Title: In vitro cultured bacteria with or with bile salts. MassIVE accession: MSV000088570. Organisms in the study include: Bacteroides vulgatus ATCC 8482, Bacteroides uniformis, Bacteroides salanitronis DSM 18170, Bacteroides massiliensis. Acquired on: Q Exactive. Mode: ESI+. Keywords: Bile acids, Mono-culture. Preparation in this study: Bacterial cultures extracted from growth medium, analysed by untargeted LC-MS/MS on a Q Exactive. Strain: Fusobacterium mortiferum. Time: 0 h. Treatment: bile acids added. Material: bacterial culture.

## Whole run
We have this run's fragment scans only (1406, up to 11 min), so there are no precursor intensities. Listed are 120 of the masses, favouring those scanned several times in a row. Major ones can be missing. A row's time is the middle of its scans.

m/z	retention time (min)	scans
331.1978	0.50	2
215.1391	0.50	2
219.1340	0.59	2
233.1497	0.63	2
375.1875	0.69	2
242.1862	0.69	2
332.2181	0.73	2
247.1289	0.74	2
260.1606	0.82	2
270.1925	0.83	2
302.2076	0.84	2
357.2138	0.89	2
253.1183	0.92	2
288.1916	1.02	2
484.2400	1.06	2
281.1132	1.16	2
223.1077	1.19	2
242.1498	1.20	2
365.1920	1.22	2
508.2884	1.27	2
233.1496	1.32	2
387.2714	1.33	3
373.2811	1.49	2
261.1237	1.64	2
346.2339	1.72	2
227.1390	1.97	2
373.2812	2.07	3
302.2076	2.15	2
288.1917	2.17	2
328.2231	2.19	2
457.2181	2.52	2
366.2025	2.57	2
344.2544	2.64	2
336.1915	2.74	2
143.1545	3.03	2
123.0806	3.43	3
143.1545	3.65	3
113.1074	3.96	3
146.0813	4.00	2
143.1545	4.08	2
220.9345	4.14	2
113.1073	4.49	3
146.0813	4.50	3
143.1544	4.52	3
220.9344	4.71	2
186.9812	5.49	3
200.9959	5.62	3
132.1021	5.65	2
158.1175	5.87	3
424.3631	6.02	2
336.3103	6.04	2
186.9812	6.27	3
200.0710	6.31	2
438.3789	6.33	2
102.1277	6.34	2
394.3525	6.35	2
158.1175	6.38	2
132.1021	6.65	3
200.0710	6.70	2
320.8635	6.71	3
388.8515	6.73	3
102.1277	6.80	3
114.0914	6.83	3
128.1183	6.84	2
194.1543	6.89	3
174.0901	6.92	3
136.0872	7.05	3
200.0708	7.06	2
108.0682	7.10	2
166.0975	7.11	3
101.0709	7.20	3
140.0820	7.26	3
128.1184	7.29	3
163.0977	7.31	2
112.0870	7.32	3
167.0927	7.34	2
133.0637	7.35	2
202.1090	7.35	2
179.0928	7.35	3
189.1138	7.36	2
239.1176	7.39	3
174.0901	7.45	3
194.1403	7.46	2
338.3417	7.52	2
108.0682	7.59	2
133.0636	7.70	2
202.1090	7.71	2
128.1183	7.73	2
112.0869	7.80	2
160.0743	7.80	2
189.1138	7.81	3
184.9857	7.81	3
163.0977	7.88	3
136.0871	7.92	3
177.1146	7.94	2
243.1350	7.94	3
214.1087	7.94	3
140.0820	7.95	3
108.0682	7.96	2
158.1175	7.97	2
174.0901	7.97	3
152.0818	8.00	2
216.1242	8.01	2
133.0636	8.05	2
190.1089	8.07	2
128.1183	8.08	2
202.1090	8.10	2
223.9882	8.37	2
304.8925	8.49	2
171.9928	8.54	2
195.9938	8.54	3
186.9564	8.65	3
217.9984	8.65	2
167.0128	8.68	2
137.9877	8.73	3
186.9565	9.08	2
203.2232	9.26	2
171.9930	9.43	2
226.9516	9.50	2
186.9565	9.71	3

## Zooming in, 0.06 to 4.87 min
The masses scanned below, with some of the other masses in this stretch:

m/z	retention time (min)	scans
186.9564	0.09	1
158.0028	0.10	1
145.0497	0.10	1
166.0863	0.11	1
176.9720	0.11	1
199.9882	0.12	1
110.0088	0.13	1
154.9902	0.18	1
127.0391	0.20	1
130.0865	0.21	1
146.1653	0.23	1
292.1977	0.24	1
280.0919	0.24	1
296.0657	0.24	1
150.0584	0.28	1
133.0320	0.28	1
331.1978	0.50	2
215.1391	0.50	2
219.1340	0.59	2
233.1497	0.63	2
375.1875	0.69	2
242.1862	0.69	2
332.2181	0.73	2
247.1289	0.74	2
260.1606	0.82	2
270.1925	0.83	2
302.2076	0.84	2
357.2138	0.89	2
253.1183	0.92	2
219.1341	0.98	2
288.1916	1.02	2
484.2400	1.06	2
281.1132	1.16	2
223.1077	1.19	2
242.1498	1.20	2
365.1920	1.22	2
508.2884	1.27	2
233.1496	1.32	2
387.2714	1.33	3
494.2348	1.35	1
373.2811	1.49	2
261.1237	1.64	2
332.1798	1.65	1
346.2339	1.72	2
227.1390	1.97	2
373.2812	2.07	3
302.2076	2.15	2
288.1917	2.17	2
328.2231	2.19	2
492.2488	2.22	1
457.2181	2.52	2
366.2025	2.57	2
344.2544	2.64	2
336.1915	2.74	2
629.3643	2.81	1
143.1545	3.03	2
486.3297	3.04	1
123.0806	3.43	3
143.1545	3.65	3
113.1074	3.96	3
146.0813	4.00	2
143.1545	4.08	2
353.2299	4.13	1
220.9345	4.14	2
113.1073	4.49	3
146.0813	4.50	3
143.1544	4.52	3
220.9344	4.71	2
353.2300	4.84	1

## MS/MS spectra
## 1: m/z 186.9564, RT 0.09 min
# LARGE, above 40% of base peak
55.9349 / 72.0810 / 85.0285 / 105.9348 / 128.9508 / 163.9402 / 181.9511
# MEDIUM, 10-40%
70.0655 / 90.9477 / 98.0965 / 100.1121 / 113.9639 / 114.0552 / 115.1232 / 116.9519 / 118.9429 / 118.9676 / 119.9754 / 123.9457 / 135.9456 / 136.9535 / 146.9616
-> Likely inorganic or metal-containing ion. Confidence 0.80.

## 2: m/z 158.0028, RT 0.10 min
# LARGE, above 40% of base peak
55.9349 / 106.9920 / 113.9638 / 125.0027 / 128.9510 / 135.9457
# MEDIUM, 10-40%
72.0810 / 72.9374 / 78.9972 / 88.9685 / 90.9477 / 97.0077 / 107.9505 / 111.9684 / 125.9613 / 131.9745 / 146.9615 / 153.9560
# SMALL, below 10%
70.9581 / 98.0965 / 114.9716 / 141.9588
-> Likely inorganic or metal-containing ion. This scan alone may not settle the call. Confidence 0.78.

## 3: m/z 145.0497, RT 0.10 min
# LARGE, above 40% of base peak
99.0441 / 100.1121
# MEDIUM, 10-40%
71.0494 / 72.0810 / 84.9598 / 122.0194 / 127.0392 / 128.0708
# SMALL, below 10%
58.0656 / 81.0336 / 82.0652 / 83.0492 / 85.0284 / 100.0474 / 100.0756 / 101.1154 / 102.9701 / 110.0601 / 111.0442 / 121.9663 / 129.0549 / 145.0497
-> The ion is C6H9O4+. Much of the strong signal is not assigned to this ion.

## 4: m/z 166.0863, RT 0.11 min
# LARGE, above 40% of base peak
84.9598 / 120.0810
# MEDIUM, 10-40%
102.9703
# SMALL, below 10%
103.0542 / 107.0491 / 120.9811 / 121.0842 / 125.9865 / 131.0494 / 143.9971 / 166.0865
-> Tentatively Phenylalanine, NC(Cc1ccccc1)C(=O)O (C9H11NO2, [M+H]+). Confidence 0.50.
Candidates for C9H11NO2 [M+H]+, with the chance of each: Phenylalanine, NC(Cc1ccccc1)C(=O)O, p=0.50; something else, p=0.50
Fragment ions: 120.0810 C8H10N+ (loss of CH2O2); 166.0865 C9H12NO2+ precursor

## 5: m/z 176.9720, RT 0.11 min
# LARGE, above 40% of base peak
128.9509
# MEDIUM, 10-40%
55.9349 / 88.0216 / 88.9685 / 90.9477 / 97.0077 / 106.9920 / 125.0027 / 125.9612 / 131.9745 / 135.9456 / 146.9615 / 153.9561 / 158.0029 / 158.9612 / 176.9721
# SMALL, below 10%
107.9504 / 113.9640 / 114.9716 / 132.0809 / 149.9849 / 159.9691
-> Likely inorganic or metal-containing ion. Confidence 0.80.

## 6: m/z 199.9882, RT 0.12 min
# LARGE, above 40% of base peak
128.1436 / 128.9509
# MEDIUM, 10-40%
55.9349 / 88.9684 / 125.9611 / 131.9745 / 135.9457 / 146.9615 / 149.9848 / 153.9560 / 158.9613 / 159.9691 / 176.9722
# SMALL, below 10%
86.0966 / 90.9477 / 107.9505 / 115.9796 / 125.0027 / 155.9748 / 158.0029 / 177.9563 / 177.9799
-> Likely inorganic or metal-containing ion. Confidence 0.80.

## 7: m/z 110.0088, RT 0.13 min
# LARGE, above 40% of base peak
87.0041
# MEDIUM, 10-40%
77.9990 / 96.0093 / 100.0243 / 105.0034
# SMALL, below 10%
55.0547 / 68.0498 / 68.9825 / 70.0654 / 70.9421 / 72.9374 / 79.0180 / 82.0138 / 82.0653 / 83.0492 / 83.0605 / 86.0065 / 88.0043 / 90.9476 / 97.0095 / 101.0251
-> Likely magnesium adduct ion: MgC3H4NO2+. Confidence 0.94.

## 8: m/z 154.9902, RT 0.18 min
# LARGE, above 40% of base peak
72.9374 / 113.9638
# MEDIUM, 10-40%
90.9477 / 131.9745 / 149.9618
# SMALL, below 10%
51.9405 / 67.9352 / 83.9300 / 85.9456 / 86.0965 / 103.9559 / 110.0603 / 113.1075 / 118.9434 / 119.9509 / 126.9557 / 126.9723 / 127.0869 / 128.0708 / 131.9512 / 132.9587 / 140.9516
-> Likely inorganic or metal-containing ion. Confidence 0.80.

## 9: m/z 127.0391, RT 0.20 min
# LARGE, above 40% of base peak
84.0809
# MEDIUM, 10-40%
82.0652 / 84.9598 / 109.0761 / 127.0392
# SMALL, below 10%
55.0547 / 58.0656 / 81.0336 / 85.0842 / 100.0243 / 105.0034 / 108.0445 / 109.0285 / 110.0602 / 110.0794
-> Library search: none. No formula scored well. Fragments with one fitting formula: 109.0285 C6H5O2+.

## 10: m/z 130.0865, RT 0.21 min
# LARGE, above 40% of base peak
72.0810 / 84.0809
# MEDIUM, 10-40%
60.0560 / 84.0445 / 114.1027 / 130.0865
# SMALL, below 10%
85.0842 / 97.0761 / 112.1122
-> Tentatively Pipecolic acid, O=C(O)C1CCCCN1 (C6H11NO2, [M+H]+). Confidence 0.63. Likely class: Carboxylic acids and derivatives.
Candidates for C6H11NO2 [M+H]+, with the chance of each: Pipecolic acid, O=C(O)C1CCCCN1, p=0.63; something else, p=0.37
Fragment ions: 72.0810 C4H10N+ (loss of C2H2O2); 84.0445 C4H6NO+ (loss of C2H6O); 84.0809 C5H10N+ (loss of CH2O2); 130.0865 C6H12NO2+ precursor

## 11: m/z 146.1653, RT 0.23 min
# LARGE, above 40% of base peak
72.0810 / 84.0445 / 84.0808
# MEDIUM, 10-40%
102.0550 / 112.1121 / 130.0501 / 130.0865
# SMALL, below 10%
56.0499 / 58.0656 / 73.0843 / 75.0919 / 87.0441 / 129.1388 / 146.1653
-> The ion is C7H20N3+. Much of the strong signal is not assigned to this ion.

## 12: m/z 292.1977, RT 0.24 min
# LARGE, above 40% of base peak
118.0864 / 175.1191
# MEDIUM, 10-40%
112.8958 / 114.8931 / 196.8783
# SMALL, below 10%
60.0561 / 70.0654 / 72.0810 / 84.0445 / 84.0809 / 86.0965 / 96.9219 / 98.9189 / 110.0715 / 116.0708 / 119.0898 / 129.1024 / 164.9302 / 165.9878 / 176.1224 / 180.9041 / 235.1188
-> Best ion formula, uncertain: C11H26N5O4+. This ion alone may not settle the call. Confidence 0.89.
Fragment ions: 70.0654 C4H8N+; 72.0810 C4H10N+; 84.0809 C5H10N+; 118.0864 C5H12NO2+ (loss of C6H14N4O2); 129.1024 C6H13N2O+ (loss of C5H13N3O3); 175.1191 C6H15N4O2+ (loss of C5H11NO2)

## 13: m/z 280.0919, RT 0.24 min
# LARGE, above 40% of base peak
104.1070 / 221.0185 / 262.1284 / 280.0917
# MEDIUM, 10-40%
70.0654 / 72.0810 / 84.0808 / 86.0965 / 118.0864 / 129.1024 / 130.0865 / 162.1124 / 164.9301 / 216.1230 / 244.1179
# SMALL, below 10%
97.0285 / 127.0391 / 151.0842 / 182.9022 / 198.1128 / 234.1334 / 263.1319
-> Tentatively Glycero-3-phosphocholine, C[N+](C)(C)CCOP(=O)([O-])OCC(O)CO (C8H20NO6P, [M+Na]+). Confidence 0.58.
Candidates for C8H20NO6P [M+Na]+, with the chance of each: Glycero-3-phosphocholine, C[N+](C)(C)CCOP(=O)([O-])OCC(O)CO, p=0.58; beta-glycerylphosphocholine, C[N+](C)(C)CCOP(=O)([O-])OC(CO)CO, p=0.05; something else, p=0.37
Fragment ions: 70.0654 C4H8N+; 72.0810 C4H10N+; 84.0808 C5H10N+; 86.0965 C5H12N+ (loss of C3H8NaO6P); 97.0285 C5H5O2+; 104.1070 C5H14NO+ (loss of C3H6NaO5P); 118.0864 C5H12NO2+ (loss of C3H8NaO4P); 127.0391 C6H7O3+; 130.0865 C6H12NO2+; 162.1124 C7H16NO3+ (loss of CH4NaO3P); 221.0185 C5H11NaO6P+ (loss of C3H9N); 280.0917 C8H20NNaO6P+ precursor

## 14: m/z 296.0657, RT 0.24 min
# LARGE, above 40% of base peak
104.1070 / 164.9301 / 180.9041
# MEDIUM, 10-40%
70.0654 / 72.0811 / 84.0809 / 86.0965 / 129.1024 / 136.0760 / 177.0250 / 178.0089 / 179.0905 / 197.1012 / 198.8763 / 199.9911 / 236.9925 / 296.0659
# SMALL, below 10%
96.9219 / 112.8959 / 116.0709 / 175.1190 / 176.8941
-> Comes out with scan 13, and together they fit one molecule, C8H20NO6P, as [M+Na]+ there and [M+K]+ here. So this ion is probably C8H20KNO6P+.

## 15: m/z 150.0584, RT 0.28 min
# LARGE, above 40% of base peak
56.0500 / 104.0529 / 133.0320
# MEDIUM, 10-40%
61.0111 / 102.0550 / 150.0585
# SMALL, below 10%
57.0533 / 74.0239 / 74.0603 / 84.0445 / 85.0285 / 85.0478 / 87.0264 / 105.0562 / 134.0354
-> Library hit: Methionine; C5H11NO2S; [M+H]+; C(N)(CCSC)C(=O)O.
Fragment ions: 56.0500 C3H6N+ (loss of C2H6O2S); 61.0111 C2H5S+ (loss of C3H7NO2); 74.0239 C2H4NO2+ (loss of C3H8S); 74.0603 C3H8NO+ (loss of C2H4OS); 84.0445 C4H6NO+; 85.0285 C4H5O2+; 87.0264 C4H7S+ (loss of CH5NO2); 102.0550 C4H8NO2+ (loss of CH4S); 104.0529 C4H10NS+ (loss of CH2O2); 133.0320 C5H9O2S+ (loss of NH3); 150.0585 C5H12NO2S+ precursor

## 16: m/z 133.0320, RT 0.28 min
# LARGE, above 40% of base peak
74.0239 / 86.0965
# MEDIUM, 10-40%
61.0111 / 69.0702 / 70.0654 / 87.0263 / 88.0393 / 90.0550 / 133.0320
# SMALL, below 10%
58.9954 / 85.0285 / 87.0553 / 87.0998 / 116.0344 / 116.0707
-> Appears at about the same time as scan 15, and together they fit one molecule, C5H11NO2S, as [M+H]+ there and [M+H-NH3]+ here. From this scan alone: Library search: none. No formula scored well. Mass differences fit CH2O2 to 87.0263. Fragments with one fitting formula: 87.0553 C3H7N2O+, 69.0702 C5H9+.

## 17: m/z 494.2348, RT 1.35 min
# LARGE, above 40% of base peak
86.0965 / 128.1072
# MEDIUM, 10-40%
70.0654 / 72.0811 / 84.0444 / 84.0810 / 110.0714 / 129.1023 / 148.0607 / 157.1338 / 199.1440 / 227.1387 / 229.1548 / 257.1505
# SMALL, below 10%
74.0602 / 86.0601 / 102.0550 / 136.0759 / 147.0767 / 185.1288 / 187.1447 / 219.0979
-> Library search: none. Tentative formulas, best first: C20H36N3O11+ 0.25. Fragments with one fitting formula: 157.1338 C8H17N2O+, 148.0607 C5H10NO4+, 147.0767 C5H11N2O3+, 136.0759 C8H10NO+, 129.1023 C6H13N2O+, 128.1072 C7H14NO+, 110.0714 C5H8N3+, 102.0550 C4H8NO2+, 86.0965 C5H12N+, 86.0601 C4H8NO+, 84.0810 C5H10N+, 84.0444 C4H6NO+, 74.0602 C3H8NO+, 72.0811 C4H10N+, 70.0654 C4H8N+. Possible markers: 110.0714 (histidine immonium), 86.0965 (leucine or isoleucine immonium), 84.0810 (lysine or pipecolate immonium).

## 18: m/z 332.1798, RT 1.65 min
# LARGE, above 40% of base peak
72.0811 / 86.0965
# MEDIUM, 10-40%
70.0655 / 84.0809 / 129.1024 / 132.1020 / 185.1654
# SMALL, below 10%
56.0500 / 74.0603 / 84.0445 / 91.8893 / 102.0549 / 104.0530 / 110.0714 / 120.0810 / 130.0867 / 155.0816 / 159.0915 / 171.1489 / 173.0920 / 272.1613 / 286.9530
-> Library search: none. No formula scored well. Fragments with one fitting formula: 173.0920 C7H13N2O3+, 155.0816 C7H11N2O2+, 132.1020 C6H14NO2+, 130.0867 C6H12NO2+, 129.1024 C6H13N2O+, 120.0810 C8H10N+, 110.0714 C5H8N3+, 102.0549 C4H8NO2+, 86.0965 C5H12N+, 84.0809 C5H10N+, 84.0445 C4H6NO+, 74.0603 C3H8NO+, 72.0811 C4H10N+, 70.0655 C4H8N+, 56.0500 C3H6N+. Possible markers: 86.0965 (leucine or isoleucine immonium), 84.0809 (lysine or pipecolate immonium), 70.0655 (proline immonium).

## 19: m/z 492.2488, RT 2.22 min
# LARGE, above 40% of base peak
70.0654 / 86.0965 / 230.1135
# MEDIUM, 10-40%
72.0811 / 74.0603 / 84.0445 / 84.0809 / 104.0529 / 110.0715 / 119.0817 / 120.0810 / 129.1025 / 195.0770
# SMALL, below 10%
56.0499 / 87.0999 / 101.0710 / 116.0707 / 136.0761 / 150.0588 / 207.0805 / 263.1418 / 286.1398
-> Likely formula C20H37N5O7S ([M+H]+, ion C20H38N5O7S+). This scan alone may not settle the call. Confidence 0.87.
Candidates for C20H37N5O7S [M+H]+, with the chance of each: CSCCC(NC(=O)C(CC(C)C)NC(=O)C(CCC(N)=O)NC(=O)C(N)C(C)O)C(=O)O (in silico), p=0.09; CCC(C)C(NC(=O)C(CCC(N)=O)NC(=O)C(N)C(C)O)C(=O)NC(CCSC)C(=O)O (in silico), p=0.05; something else, p=0.86
Fragment ions: 56.0499 C3H6N+; 70.0654 C4H8N+; 72.0811 C4H10N+; 74.0603 C3H8NO+; 84.0445 C4H6NO+; 84.0809 C5H10N+; 86.0965 C5H12N+; 101.0710 C4H9N2O+; 104.0529 C4H10NS+; 110.0715 C5H8N3+; 116.0707 C5H10NO2+; 119.0817 C4H11N2O2+; 120.0810 C8H10N+; 129.1025 C6H13N2O+; 136.0761 C8H10NO+; 150.0588 C5H12NO2S+; 195.0770 C9H11N2O3+; 230.1135 C9H16N3O4+; 286.1398 C12H20N3O5+

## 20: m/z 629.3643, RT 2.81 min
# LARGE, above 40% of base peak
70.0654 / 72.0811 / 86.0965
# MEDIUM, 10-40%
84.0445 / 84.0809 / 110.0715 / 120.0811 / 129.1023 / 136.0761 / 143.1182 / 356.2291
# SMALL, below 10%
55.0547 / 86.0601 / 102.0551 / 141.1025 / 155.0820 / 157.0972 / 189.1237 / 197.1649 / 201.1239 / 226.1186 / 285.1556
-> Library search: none. Tentative formulas, best first: C31H53N2O11+ 0.52. Under C31H53N2O11+: peaks explained: 356.2291 C15H34NO8+, 285.1556 C11H25O8+, 201.1239 C9H17N2O3+, 197.1649 C11H21N2O+, 189.1237 C8H17N2O3+, 157.0972 C7H13N2O2+, 155.0820 C7H11N2O2+, 143.1182 C7H15N2O+, 141.1025 C7H13N2O+, 136.0761 C8H10NO+, 129.1023 C6H13N2O+, 120.0811 C8H10N+, 102.0551 C4H8NO2+, 86.0965 C5H12N+, 86.0601 C4H8NO+, 84.0809 C5H10N+, 84.0445 C4H6NO+, 72.0811 C4H10N+, 70.0654 C4H8N+, 55.0547 C4H7+.

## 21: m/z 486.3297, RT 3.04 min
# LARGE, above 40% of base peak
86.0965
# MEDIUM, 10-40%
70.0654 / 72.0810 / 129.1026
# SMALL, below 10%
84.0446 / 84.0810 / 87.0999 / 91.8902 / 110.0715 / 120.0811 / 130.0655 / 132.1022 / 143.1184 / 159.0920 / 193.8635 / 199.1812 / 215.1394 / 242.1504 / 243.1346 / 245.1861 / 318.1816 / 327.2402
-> Likely formula C23H43N5O6 ([M+H]+, ion C23H44N5O6+). Confidence 0.86.
Fragment ions: 70.0654 C4H8N+; 72.0810 C4H10N+; 84.0446 C4H6NO+; 84.0810 C5H10N+; 86.0965 C5H12N+; 110.0715 C5H8N3+; 120.0811 C8H10N+; 129.1026 C6H13N2O+; 130.0655 C9H8N+; 132.1022 C6H14NO2+; 143.1184 C7H15N2O+; 159.0920 C10H11N2+; 199.1812 C11H23N2O+; 215.1394 C10H19N2O3+; 242.1504 C11H20N3O3+; 243.1346 C11H19N2O4+; 245.1861 C12H25N2O3+; 327.2402 C16H31N4O3+ (loss of C7H13NO3)

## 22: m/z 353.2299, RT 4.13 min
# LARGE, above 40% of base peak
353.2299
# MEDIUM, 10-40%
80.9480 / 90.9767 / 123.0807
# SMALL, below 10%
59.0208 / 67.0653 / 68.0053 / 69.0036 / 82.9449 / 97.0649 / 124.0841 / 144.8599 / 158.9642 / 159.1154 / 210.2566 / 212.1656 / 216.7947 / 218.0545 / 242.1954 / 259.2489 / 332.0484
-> The ion is C18H34NaO5+. This ion alone may not settle the call.

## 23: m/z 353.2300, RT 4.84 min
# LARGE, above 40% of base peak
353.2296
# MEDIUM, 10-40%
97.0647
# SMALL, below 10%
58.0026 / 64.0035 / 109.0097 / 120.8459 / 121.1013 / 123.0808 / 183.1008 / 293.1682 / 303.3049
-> Best ion formula, uncertain: C18H34NaO5+. This ion alone may not settle the call.

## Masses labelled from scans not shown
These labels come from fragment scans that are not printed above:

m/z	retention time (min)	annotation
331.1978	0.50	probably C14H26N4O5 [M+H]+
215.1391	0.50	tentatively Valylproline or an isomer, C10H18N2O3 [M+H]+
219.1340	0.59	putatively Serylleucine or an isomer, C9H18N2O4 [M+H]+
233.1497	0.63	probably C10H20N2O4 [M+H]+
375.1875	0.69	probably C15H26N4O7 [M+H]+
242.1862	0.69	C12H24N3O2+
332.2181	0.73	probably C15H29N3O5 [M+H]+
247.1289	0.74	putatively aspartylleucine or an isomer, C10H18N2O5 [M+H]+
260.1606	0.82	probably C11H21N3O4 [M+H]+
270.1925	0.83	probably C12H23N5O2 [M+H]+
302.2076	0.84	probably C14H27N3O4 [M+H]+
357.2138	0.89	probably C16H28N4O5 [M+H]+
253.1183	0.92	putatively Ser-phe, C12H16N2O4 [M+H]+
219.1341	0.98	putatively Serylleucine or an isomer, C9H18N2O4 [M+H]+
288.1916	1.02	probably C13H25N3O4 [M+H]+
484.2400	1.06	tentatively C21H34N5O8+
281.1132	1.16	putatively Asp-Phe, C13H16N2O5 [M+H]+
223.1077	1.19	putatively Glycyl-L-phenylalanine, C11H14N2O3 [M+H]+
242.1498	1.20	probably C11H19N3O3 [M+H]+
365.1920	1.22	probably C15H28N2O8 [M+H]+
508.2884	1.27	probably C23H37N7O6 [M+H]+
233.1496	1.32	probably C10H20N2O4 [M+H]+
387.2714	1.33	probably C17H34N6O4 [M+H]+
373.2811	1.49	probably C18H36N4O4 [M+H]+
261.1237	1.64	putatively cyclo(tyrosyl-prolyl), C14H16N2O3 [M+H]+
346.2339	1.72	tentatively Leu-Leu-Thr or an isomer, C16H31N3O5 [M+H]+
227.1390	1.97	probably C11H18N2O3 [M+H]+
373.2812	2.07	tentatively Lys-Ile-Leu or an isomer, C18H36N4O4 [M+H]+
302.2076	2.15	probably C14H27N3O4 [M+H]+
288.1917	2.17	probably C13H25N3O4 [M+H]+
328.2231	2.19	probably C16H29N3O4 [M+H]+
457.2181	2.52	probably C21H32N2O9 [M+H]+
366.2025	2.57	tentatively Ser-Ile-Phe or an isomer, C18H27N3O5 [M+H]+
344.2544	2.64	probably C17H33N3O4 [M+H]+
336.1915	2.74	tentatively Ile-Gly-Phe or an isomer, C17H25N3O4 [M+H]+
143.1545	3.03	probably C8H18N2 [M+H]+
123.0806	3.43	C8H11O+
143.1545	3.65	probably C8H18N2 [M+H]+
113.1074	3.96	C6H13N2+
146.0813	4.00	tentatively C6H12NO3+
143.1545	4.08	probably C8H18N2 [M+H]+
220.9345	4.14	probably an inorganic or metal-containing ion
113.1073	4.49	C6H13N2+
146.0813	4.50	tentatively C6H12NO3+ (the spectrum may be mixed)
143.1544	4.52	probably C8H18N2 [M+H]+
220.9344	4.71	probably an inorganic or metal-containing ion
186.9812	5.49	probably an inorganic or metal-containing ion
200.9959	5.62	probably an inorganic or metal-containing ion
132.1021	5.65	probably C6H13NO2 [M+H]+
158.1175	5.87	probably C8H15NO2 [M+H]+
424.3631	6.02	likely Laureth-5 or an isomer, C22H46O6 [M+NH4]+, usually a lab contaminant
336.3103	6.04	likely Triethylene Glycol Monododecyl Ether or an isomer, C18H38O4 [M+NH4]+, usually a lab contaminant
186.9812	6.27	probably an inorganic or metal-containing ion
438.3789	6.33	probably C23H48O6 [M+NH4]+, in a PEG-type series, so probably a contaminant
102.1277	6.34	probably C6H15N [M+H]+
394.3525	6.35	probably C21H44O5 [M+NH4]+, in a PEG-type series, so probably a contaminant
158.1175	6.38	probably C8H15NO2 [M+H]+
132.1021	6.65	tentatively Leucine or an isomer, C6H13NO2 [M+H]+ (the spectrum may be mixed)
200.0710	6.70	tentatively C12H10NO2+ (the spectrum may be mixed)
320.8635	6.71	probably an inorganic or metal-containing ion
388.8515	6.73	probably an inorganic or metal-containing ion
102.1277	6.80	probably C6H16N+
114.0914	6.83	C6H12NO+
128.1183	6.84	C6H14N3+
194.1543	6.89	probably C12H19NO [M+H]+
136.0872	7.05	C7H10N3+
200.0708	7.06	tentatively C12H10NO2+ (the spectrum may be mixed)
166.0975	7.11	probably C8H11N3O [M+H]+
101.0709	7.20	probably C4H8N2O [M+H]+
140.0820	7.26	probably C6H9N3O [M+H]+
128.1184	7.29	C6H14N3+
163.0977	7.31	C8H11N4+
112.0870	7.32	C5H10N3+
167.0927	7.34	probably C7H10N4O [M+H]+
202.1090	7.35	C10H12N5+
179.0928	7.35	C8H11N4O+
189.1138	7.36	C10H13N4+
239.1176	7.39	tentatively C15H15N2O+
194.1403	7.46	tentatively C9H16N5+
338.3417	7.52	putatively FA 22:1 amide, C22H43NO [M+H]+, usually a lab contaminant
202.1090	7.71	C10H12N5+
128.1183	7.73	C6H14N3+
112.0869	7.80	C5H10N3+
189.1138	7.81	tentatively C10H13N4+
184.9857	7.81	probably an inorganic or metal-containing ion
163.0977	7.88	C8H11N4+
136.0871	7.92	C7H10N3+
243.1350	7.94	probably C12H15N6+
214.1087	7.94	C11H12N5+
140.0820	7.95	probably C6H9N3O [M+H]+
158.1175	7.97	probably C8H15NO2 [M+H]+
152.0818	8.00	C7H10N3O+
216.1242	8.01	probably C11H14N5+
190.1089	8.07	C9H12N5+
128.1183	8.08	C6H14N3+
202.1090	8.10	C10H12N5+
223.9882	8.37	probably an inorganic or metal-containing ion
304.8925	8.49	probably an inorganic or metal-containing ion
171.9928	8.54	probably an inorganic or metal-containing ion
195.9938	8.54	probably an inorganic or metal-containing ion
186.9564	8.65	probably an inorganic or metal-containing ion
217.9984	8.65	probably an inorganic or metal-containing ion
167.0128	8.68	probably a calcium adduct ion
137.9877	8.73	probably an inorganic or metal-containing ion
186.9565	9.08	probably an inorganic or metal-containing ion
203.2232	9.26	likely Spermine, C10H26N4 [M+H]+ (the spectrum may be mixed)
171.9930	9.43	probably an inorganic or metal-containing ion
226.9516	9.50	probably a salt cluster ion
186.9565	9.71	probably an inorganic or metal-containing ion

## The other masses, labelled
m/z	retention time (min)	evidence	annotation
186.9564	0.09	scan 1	probably an inorganic or metal-containing ion
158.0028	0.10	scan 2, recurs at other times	probably an inorganic or metal-containing ion (perhaps background, or a peak's tail)
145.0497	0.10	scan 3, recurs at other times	probably C6H9O4+ (the spectrum may be mixed) (perhaps background, or a peak's tail)
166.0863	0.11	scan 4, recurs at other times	tentatively Phenylalanine, C9H11NO2 [M+H]+ (perhaps background, or a peak's tail)
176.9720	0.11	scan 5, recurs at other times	probably an inorganic or metal-containing ion (perhaps background, or a peak's tail)
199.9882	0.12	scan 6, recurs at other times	probably an inorganic or metal-containing ion (perhaps background, or a peak's tail)
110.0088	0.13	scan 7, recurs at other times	probably a magnesium adduct ion (perhaps background, or a peak's tail)
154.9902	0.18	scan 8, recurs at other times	probably an inorganic or metal-containing ion (perhaps background, or a peak's tail)
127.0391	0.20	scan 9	unlabelled
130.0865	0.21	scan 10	tentatively Pipecolic acid, C6H11NO2 [M+H]+
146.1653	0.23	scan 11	probably C7H20N3+ (the spectrum may be mixed)
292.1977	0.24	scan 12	tentatively C11H26N5O4+
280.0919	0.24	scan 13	tentatively Glycero-3-phosphocholine, C8H20NO6P [M+Na]+
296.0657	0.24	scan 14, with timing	probably [M+K]+ of the molecule that gives 280.0919 (tentatively Glycero-3-phosphocholine)
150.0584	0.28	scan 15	putatively Methionine, C5H11NO2S [M+H]+
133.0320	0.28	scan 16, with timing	probably [M+H-NH3]+ of the molecule that gives 150.0584 (putatively Methionine)
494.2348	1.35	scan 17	unlabelled
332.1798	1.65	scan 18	unlabelled
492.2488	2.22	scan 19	probably C20H37N5O7S [M+H]+
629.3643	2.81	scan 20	unlabelled
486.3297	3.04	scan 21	probably C23H43N5O6 [M+H]+
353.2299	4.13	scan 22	probably C18H34NaO5+
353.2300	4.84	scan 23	tentatively C18H34NaO5+
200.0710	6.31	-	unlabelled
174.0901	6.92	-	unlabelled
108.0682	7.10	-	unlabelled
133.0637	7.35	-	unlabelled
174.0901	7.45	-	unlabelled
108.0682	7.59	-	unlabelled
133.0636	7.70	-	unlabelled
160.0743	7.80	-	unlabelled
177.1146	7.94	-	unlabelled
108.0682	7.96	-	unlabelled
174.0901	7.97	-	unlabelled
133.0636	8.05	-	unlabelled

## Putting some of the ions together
- At 0.24 min, 2 masses probably come from one molecule, tentatively Glycero-3-phosphocholine (C8H20NO6P): 280.0919 [M+Na]+ and 296.0657 [M+K]+.
- At 0.28 min, 2 masses probably come from one molecule, putatively Methionine (C5H11NO2S): 150.0584 [M+H]+ and 133.0320 [M+H-NH3]+.